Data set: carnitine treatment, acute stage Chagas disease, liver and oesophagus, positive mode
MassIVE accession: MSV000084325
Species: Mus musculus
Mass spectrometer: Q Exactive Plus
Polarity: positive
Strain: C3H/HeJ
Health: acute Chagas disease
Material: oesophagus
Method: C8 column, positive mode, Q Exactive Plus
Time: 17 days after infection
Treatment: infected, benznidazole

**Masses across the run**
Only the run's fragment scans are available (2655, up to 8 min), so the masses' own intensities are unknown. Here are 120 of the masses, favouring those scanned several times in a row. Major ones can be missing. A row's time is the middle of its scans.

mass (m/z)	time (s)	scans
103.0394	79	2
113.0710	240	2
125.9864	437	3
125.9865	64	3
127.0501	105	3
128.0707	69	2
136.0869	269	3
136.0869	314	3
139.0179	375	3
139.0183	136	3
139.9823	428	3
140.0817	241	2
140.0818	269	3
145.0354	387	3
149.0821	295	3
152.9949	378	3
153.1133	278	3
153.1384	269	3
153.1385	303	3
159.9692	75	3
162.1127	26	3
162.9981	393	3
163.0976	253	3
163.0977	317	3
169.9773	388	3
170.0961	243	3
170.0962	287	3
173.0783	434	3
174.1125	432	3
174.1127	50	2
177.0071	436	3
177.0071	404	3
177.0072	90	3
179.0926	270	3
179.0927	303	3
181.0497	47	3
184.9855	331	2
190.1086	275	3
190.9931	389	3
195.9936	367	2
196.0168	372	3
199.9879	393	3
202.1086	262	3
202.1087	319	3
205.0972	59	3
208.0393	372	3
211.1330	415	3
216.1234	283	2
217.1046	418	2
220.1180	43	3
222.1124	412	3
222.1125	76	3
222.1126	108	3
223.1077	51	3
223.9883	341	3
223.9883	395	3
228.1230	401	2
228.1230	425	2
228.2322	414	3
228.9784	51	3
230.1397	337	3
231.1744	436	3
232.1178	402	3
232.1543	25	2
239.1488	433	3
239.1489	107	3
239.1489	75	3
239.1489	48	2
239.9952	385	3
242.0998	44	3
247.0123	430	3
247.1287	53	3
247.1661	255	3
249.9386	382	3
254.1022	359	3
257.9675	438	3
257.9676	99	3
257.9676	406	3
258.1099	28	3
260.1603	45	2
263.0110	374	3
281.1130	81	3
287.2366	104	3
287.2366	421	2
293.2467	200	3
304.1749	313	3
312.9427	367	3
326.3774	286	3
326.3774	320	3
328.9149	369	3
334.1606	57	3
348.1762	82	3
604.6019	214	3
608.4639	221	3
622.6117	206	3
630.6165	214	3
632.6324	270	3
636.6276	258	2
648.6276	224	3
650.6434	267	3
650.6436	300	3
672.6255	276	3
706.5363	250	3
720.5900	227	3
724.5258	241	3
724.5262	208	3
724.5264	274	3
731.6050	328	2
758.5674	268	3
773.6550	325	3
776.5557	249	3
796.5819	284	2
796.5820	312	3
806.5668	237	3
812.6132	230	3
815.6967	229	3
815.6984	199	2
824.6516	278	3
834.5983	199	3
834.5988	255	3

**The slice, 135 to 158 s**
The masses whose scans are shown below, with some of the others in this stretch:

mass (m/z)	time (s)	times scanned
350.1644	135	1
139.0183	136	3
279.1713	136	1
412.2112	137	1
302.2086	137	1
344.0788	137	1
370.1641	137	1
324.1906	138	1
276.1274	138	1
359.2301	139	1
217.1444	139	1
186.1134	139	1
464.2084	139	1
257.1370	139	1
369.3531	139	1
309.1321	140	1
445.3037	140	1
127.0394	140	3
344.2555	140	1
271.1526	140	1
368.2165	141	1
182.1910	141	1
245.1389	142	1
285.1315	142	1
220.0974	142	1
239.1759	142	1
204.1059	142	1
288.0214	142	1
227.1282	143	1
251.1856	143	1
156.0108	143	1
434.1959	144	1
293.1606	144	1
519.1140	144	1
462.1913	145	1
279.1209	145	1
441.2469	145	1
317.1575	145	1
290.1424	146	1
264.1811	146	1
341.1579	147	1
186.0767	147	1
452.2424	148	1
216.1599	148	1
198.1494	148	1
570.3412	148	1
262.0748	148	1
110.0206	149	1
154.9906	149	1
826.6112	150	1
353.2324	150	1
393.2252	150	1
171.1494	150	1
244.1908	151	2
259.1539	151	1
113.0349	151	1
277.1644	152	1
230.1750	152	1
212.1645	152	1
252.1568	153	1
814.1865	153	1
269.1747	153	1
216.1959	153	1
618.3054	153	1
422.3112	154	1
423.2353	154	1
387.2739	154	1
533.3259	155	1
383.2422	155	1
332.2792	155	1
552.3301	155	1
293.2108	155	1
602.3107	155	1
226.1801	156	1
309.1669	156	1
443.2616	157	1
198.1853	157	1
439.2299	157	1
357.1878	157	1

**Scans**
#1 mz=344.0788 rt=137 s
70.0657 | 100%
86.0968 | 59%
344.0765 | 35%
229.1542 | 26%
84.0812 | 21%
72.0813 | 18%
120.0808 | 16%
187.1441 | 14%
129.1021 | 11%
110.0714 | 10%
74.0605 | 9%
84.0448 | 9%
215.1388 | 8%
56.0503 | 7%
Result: Fragments with one fitting formula: 120.0808 C8H10N+, 86.0968 C5H12N+, 84.0812 C5H10N+, 72.0813 C4H10N+, 70.0657 C4H8N+. Formula candidates: C17H15ClN3O3+, score 0.12.

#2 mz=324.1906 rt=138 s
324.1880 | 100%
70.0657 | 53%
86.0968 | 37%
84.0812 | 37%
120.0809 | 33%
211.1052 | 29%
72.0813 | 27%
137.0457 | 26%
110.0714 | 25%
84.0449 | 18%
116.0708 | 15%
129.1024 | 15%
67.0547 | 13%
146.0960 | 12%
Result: Fragments with one fitting formula: 120.0809 C8H10N+, 86.0968 C5H12N+, 84.0812 C5H10N+, 72.0813 C4H10N+, 70.0657 C4H8N+. Formula candidates: C16H26N3O4+, score 0.12.

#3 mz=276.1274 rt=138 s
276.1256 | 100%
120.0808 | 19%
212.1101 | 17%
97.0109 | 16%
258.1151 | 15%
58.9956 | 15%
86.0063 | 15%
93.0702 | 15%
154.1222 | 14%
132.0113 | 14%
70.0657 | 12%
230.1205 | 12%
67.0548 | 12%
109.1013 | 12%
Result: Tentatively 2-(7-carboxyheptyl)-1,3-thiazolidine-4-carboxylic acid, O=C(O)CCCCCCCC1NC(C(=O)O)CS1 (C12H21NO4S, [M+H]+). Confidence 0.67.
Possible structures for C12H21NO4S [M+H]+ (probability): 2-(7-carboxyheptyl)-1,3-thiazolidine-4-carboxylic acid, O=C(O)CCCCCCCC1NC(C(=O)O)CS1 67%; none of these 33%

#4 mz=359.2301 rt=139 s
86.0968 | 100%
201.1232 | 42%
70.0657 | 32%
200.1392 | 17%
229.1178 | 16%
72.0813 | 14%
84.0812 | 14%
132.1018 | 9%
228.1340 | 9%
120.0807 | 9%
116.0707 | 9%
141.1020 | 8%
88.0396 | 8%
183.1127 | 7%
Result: [M+H]+ of C16H30N4O5; a weak lead is Asn-Leu-Ile, CCC(C)C(NC(=O)C(CC(C)C)NC(=O)C(N)CC(N)=O)C(=O)O or something close to it. Confidence 0.52.

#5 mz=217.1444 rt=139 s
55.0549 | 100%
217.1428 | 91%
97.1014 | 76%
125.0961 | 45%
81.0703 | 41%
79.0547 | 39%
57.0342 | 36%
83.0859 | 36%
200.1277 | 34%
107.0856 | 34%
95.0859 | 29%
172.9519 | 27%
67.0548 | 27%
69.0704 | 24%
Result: Fragments with one fitting formula: 97.1014 C7H13+, 83.0859 C6H11+, 81.0703 C6H9+, 57.0342 C3H5O+, 55.0549 C4H7+.

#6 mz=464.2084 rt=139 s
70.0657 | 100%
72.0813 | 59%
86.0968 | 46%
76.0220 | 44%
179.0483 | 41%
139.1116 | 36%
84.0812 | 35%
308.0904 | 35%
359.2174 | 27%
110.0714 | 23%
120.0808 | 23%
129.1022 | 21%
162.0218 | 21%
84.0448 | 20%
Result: Likely 4-hydroxynonenal glutathione, CCCCCC(O)C(CC=O)SCC(NC(=O)CCC(N)C(=O)O)C(=O)NCC(=O)O or a close isomer (C19H33N3O8S, [M+H]+). A better scan would help confirm this. Confidence 0.70.

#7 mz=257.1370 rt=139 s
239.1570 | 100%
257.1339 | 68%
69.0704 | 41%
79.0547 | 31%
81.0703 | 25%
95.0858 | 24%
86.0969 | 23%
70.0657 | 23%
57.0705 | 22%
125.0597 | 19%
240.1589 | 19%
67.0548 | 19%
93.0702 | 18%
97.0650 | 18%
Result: Precursor loses C6H10O5 to 95.0858. Fragments with one fitting formula: 95.0858 C7H11+, 86.0969 C5H12N+, 81.0703 C6H9+, 79.0547 C6H7+, 69.0704 C5H9+.

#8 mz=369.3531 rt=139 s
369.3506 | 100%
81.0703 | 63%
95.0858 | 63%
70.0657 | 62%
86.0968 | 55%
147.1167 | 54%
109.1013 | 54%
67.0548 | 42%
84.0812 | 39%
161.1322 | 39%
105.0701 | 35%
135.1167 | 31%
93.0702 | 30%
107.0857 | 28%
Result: Fragments with one fitting formula: 147.1167 C11H15+, 95.0858 C7H11+, 86.0968 C5H12N+, 81.0703 C6H9+, 70.0657 C4H8N+.

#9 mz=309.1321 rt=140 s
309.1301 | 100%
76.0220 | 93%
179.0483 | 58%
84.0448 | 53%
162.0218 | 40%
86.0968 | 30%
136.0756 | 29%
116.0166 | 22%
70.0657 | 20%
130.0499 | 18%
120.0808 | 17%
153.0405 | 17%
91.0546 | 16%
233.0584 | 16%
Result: Fragments with one fitting formula: 130.0499 C5H8NO3+, 120.0808 C8H10N+, 86.0968 C5H12N+, 84.0448 C4H6NO+, 70.0657 C4H8N+.

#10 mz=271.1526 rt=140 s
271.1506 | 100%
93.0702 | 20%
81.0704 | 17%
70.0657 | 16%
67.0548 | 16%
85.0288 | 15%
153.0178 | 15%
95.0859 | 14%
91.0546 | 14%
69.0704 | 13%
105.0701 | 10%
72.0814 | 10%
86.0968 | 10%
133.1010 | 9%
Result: Fragments with one fitting formula: 93.0702 C7H9+, 85.0288 C4H5O2+, 81.0704 C6H9+, 70.0657 C4H8N+, 67.0548 C5H7+. Formula candidates: C8H24N4O4P+, score 0.15.

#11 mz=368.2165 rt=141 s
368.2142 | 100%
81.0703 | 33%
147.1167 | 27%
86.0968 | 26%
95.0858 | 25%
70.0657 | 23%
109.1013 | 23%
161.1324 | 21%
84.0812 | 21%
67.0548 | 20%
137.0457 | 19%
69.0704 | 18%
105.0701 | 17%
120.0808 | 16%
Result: Fragments with one fitting formula: 147.1167 C11H15+, 95.0858 C7H11+, 86.0968 C5H12N+, 81.0703 C6H9+, 70.0657 C4H8N+. Formula candidates: C18H30N3O5+, score 0.09.

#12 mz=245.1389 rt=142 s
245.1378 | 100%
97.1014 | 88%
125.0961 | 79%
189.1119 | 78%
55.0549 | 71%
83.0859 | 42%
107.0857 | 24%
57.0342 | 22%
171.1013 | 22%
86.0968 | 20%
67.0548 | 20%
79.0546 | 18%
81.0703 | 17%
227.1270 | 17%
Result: Precursor loses C6H10O5 to 83.0859. Fragments with one fitting formula: 107.0857 C8H11+, 97.1014 C7H13+, 83.0859 C6H11+, 57.0342 C3H5O+, 55.0549 C4H7+.

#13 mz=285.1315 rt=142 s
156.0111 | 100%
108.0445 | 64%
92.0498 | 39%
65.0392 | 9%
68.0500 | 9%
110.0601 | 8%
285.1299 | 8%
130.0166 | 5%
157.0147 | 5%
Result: Fragments with one fitting formula: 92.0498 C6H6N+, 68.0500 C4H6N+, 65.0392 C5H5+.

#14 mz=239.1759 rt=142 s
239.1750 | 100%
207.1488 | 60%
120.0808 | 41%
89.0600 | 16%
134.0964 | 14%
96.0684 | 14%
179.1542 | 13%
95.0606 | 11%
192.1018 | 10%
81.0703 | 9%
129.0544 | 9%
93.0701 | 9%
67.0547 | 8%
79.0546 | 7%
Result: Ion formula probably C13H23N2O2+. The call may need more than this one scan. Confidence 0.53.

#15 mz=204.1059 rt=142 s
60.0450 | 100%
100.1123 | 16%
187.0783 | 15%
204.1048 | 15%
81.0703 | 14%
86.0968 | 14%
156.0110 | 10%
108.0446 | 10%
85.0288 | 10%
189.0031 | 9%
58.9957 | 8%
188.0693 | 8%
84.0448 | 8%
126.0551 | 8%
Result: C9H18NO2S+; most likely C9H17NO2S as [M+H]+. No structure assigned. A better scan would help confirm this. Confidence 0.89.
Possible structures for C9H17NO2S [M+H]+ (probability): 2-pentyl-1,3-thiazolidine-4-carboxylic acid, CCCCCC1NC(C(=O)O)CS1 33%; 2-pentan-2-yl-1,3-thiazolidine-4-carboxylic acid, CCCC(C)C1NC(C(=O)O)CS1 5%; none of these 62%

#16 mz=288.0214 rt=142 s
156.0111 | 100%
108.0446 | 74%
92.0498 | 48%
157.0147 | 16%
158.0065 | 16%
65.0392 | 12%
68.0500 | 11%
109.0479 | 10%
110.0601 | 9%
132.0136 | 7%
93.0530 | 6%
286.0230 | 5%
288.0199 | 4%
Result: Tentatively Cc1onc(NS(=O)(=O)c2ccc(N)cc2)c1Cl (C10H10ClN3O3S, [M+H]+). A better scan would help confirm this. Confidence 0.53.
Possible structures for C10H10ClN3O3S [M+H]+ (probability): Cc1onc(NS(=O)(=O)c2ccc(N)cc2)c1Cl 53%; none of these 47%

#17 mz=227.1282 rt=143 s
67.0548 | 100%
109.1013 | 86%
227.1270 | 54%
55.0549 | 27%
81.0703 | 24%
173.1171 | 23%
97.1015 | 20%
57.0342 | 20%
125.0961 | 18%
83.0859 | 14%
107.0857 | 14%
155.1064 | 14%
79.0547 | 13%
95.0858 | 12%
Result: Precursor loses C5H8O4 to 95.0858, C6H10O4 to 81.0703. Ion formula C12H19O4+; adduct and structure open. A better scan would help confirm this. Confidence 0.98.

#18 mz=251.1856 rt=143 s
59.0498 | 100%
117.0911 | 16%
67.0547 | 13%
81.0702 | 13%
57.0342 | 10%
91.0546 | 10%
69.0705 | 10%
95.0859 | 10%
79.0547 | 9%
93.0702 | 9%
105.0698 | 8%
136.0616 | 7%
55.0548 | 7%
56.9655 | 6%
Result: C12H27O5+; most likely C12H26O5 as [M+H]+. No structure assigned. A better scan would help confirm this. Confidence 0.81.
Possible structures for C12H26O5 [M+H]+ (probability): Tetrapropylene glycol, CC(O)COC(C)COC(C)COC(C)CO 23%; CC(O)COCC(C)OC(C)COCC(C)O 3%; none of these 74%

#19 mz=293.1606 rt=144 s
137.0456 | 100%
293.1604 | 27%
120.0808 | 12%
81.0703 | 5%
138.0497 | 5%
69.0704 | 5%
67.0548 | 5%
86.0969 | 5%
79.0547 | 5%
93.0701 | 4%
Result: Fragments with one fitting formula: 120.0808 C8H10N+, 81.0703 C6H9+. Formula candidates: C14H21N4O3+, score 0.32.

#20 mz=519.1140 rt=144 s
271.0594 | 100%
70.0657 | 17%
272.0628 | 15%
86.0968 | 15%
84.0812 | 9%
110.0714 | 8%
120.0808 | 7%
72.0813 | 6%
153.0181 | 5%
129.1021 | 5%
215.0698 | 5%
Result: Fragments with one fitting formula: 120.0808 C8H10N+, 110.0714 C5H8N3+, 86.0968 C5H12N+, 84.0812 C5H10N+, 70.0657 C4H8N+.

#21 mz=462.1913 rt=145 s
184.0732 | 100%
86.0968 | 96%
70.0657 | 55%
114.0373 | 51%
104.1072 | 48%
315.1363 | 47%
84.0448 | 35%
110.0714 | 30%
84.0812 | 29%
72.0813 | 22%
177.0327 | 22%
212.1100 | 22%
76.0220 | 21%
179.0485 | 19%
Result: Fragments with one fitting formula: 110.0714 C5H8N3+, 104.1072 C5H14NO+, 86.0968 C5H12N+, 84.0448 C4H6NO+, 70.0657 C4H8N+. Formula candidates: C19H32N3O8S+, score 0.26.

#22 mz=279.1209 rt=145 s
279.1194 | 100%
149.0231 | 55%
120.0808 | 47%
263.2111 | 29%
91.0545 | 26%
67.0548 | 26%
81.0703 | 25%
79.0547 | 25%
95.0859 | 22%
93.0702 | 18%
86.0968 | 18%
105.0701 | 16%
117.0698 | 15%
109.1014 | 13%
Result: Precursor loses C6H10O5 to 117.0698. Fragments with one fitting formula: 120.0808 C8H10N+, 91.0545 C7H7+, 81.0703 C6H9+, 79.0547 C6H7+, 67.0548 C5H7+.

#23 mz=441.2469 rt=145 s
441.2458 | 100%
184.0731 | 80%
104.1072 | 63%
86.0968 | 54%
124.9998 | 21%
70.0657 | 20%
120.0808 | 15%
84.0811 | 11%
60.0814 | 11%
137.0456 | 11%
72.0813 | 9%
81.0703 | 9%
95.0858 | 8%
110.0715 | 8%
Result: Fragments with one fitting formula: 120.0808 C8H10N+, 104.1072 C5H14NO+, 86.0968 C5H12N+, 84.0811 C5H10N+, 70.0657 C4H8N+.

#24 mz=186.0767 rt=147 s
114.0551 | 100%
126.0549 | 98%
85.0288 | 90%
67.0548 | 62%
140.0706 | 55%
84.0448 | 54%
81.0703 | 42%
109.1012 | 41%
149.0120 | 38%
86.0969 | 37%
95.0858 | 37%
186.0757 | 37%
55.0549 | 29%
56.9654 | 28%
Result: Precursor loses CH2O2 to 140.0706, C2H4O2 to 126.0549. Ion formula probably C8H12NO4+. Confidence 0.53.

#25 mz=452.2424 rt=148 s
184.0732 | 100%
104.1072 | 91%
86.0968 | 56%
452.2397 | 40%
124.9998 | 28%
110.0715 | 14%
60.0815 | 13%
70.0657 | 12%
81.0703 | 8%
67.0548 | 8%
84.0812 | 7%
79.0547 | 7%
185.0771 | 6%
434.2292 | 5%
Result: C20H39NO8P+; most likely C20H38NO8P as [M+H]+. No structure assigned. Confidence 0.82.

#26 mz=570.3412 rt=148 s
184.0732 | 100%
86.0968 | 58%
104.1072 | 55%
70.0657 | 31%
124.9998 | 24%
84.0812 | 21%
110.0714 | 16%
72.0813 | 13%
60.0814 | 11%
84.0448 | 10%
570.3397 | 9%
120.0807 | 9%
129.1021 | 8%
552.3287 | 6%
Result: Tentatively the lipid LPC 18:1;O3 (C26H52NO10P, [M+H]+). Confidence 0.87.

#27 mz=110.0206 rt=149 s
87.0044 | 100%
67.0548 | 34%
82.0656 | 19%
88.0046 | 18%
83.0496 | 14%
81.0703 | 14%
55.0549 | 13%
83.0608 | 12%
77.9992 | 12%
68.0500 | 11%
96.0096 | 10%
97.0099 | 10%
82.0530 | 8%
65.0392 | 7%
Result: Reads as inorganic or metal-containing ion. A better scan would help confirm this. Confidence 0.89.

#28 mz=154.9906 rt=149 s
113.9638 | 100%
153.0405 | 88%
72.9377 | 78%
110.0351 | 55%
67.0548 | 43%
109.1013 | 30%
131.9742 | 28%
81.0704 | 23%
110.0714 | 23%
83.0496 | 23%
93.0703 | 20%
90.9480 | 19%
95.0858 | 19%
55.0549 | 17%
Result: Probably not a sample metabolite as such: iron adduct ion, FeC4H7N2O+. Confidence 0.94.

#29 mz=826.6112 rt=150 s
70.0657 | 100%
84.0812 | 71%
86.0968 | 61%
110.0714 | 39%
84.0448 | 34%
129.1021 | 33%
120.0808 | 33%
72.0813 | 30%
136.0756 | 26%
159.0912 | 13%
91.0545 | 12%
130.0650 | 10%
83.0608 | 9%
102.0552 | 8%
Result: Fragments with one fitting formula: 110.0714 C5H8N3+, 86.0968 C5H12N+, 84.0812 C5H10N+, 84.0448 C4H6NO+, 70.0657 C4H8N+.

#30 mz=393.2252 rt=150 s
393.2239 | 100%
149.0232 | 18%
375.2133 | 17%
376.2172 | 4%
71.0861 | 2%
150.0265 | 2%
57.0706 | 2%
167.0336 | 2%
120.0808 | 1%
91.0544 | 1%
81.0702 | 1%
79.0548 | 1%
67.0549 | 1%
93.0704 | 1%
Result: Ion formula probably C20H34NaO6+. Confidence 0.50.

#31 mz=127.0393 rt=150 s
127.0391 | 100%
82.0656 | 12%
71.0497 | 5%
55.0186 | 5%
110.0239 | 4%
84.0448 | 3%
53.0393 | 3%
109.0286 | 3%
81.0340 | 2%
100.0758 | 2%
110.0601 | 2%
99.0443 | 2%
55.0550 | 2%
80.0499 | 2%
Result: Precursor loses H2O to 109.0286, CO to 99.0443, CH2O2 to 81.0340, C2H2O3 to 53.0393. Ion formula probably C6H7O3+.

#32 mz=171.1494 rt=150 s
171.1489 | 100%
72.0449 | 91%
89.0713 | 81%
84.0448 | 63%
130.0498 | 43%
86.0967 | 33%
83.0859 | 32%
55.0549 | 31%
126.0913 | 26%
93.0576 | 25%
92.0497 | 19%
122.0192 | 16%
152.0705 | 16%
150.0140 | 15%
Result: Precursor loses C2H7N to 126.0913. Ion formula probably C9H19N2O+. Confidence 0.57.

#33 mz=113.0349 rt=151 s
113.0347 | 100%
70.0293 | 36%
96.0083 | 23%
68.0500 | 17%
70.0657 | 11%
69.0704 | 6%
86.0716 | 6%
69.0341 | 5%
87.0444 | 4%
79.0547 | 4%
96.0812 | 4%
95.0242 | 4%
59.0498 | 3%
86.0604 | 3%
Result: Precursor loses NH3 to 96.0083, HNCO to 70.0293. Tentatively Uracil, O=c1cc[nH]c(=O)[nH]1 (C4H4N2O2, [M+H]+). Confidence 0.56.
Possible structures for C4H4N2O2 [M+H]+ (probability): Uracil, O=c1cc[nH]c(=O)[nH]1 56%; none of these 44%

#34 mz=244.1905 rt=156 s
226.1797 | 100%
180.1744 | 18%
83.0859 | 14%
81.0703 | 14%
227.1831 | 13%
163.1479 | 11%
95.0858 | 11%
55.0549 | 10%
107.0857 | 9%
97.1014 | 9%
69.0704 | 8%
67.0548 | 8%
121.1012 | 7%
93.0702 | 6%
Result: C13H26NO3+; most likely C13H25NO3 as [M+H]+. No structure assigned. Confidence 0.98. Likely class: Fatty Acyls.
Possible structures for C13H25NO3 [M+H]+ (probability): 13-amino-13-oxotridecanoic acid, NC(=O)CCCCCCCCCCCC(=O)O (in silico) 21%; none of these 79%

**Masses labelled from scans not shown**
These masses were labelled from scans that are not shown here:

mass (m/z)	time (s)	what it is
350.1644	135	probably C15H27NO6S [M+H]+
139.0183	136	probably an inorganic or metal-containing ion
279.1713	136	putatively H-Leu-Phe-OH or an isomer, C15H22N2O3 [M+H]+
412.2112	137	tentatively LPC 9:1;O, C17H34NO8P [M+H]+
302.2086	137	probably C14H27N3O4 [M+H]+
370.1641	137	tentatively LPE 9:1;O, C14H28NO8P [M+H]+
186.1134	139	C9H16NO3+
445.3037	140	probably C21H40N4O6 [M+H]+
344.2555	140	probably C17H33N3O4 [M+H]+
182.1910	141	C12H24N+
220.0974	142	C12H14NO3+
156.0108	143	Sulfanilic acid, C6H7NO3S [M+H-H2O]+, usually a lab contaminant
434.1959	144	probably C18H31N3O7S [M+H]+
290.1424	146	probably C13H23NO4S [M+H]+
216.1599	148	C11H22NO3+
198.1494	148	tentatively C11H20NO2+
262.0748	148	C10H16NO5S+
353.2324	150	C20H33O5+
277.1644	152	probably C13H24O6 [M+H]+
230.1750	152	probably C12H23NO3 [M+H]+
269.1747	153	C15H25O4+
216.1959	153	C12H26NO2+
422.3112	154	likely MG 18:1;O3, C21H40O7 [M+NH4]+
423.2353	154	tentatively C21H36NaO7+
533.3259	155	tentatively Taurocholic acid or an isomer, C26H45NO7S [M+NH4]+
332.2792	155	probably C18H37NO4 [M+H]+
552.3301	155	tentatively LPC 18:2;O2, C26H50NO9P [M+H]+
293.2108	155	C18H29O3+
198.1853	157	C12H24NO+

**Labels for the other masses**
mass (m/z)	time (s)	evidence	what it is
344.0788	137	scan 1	unlabelled
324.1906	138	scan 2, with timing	probably [M+Na]+ of the molecule that gives 302.2086 (C14H27N3O4)
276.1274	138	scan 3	tentatively 2-(7-carboxyheptyl)-1,3-thiazolidine-4-carboxylic acid, C12H21NO4S [M+H]+
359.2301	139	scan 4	tentatively Asn-Leu-Ile or an isomer, C16H30N4O5 [M+H]+
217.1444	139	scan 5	unlabelled
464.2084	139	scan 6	likely 4-hydroxynonenal glutathione or an isomer, C19H33N3O8S [M+H]+
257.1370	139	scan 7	unlabelled
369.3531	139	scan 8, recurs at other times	unlabelled (perhaps background, or a peak's tail)
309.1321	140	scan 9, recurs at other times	unlabelled (perhaps background, or a peak's tail)
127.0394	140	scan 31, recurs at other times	tentatively C6H7O3+ (perhaps background, or a peak's tail)
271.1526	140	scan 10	unlabelled
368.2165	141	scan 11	unlabelled
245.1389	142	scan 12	unlabelled
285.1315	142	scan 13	unlabelled
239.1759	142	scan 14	tentatively C13H23N2O2+
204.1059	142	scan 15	probably C9H17NO2S [M+H]+
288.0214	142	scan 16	tentatively Cc1onc(NS(=O)(=O)c2ccc(N)cc2)c1Cl, C10H10ClN3O3S [M+H]+, often an added standard
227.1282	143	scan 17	probably C12H19O4+
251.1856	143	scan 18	probably C12H26O5 [M+H]+
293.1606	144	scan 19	unlabelled
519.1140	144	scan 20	unlabelled
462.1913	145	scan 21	unlabelled
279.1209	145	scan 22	unlabelled
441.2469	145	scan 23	unlabelled
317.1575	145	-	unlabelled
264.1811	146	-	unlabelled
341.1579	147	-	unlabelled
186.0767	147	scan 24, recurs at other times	tentatively C8H12NO4+ (perhaps background, or a peak's tail)
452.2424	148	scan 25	probably C20H38NO8P [M+H]+
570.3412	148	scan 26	tentatively LPC 18:1;O3, C26H52NO10P [M+H]+
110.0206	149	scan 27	probably an inorganic or metal-containing ion
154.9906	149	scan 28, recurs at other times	probably an iron adduct ion (perhaps background, or a peak's tail)
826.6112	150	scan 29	unlabelled
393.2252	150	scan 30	tentatively C20H34NaO6+
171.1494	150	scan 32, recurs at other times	tentatively C9H19N2O+ (perhaps background, or a peak's tail)
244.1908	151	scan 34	probably C13H25NO3 [M+H]+
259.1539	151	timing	probably [M+H-H2O]+ of the molecule that gives 277.1644 (C13H24O6)
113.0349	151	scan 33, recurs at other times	tentatively Uracil, C4H4N2O2 [M+H]+ (perhaps background, or a peak's tail)
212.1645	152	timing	probably [M+H-H2O]+ of the molecule that gives 230.1750 (C12H23NO3)
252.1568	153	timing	probably [M+Na]+ of the molecule that gives 230.1750 (C12H23NO3)
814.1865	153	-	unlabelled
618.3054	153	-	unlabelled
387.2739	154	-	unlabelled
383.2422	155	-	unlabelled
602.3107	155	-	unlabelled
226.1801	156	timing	probably [M+H-H2O]+ of the molecule that gives 244.1908 (C13H25NO3)
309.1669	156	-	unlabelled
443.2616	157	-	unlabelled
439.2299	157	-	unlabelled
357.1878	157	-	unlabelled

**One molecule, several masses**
- At 137 s, 2 masses probably come from one molecule, C14H27N3O4: 302.2086 [M+H]+ and 324.1906 [M+Na]+.
- At 151 s, 2 masses probably come from one molecule, C13H25NO3: 244.1908 [M+H]+ and 226.1801 [M+H-H2O]+.
- At 152 s, 2 masses probably come from one molecule, C13H24O6: 277.1644 [M+H]+ and 259.1539 [M+H-H2O]+.
- At 152 s, 3 masses probably come from one molecule, C12H23NO3: 230.1750 [M+H]+, 252.1568 [M+Na]+ and 212.1645 [M+H-H2O]+.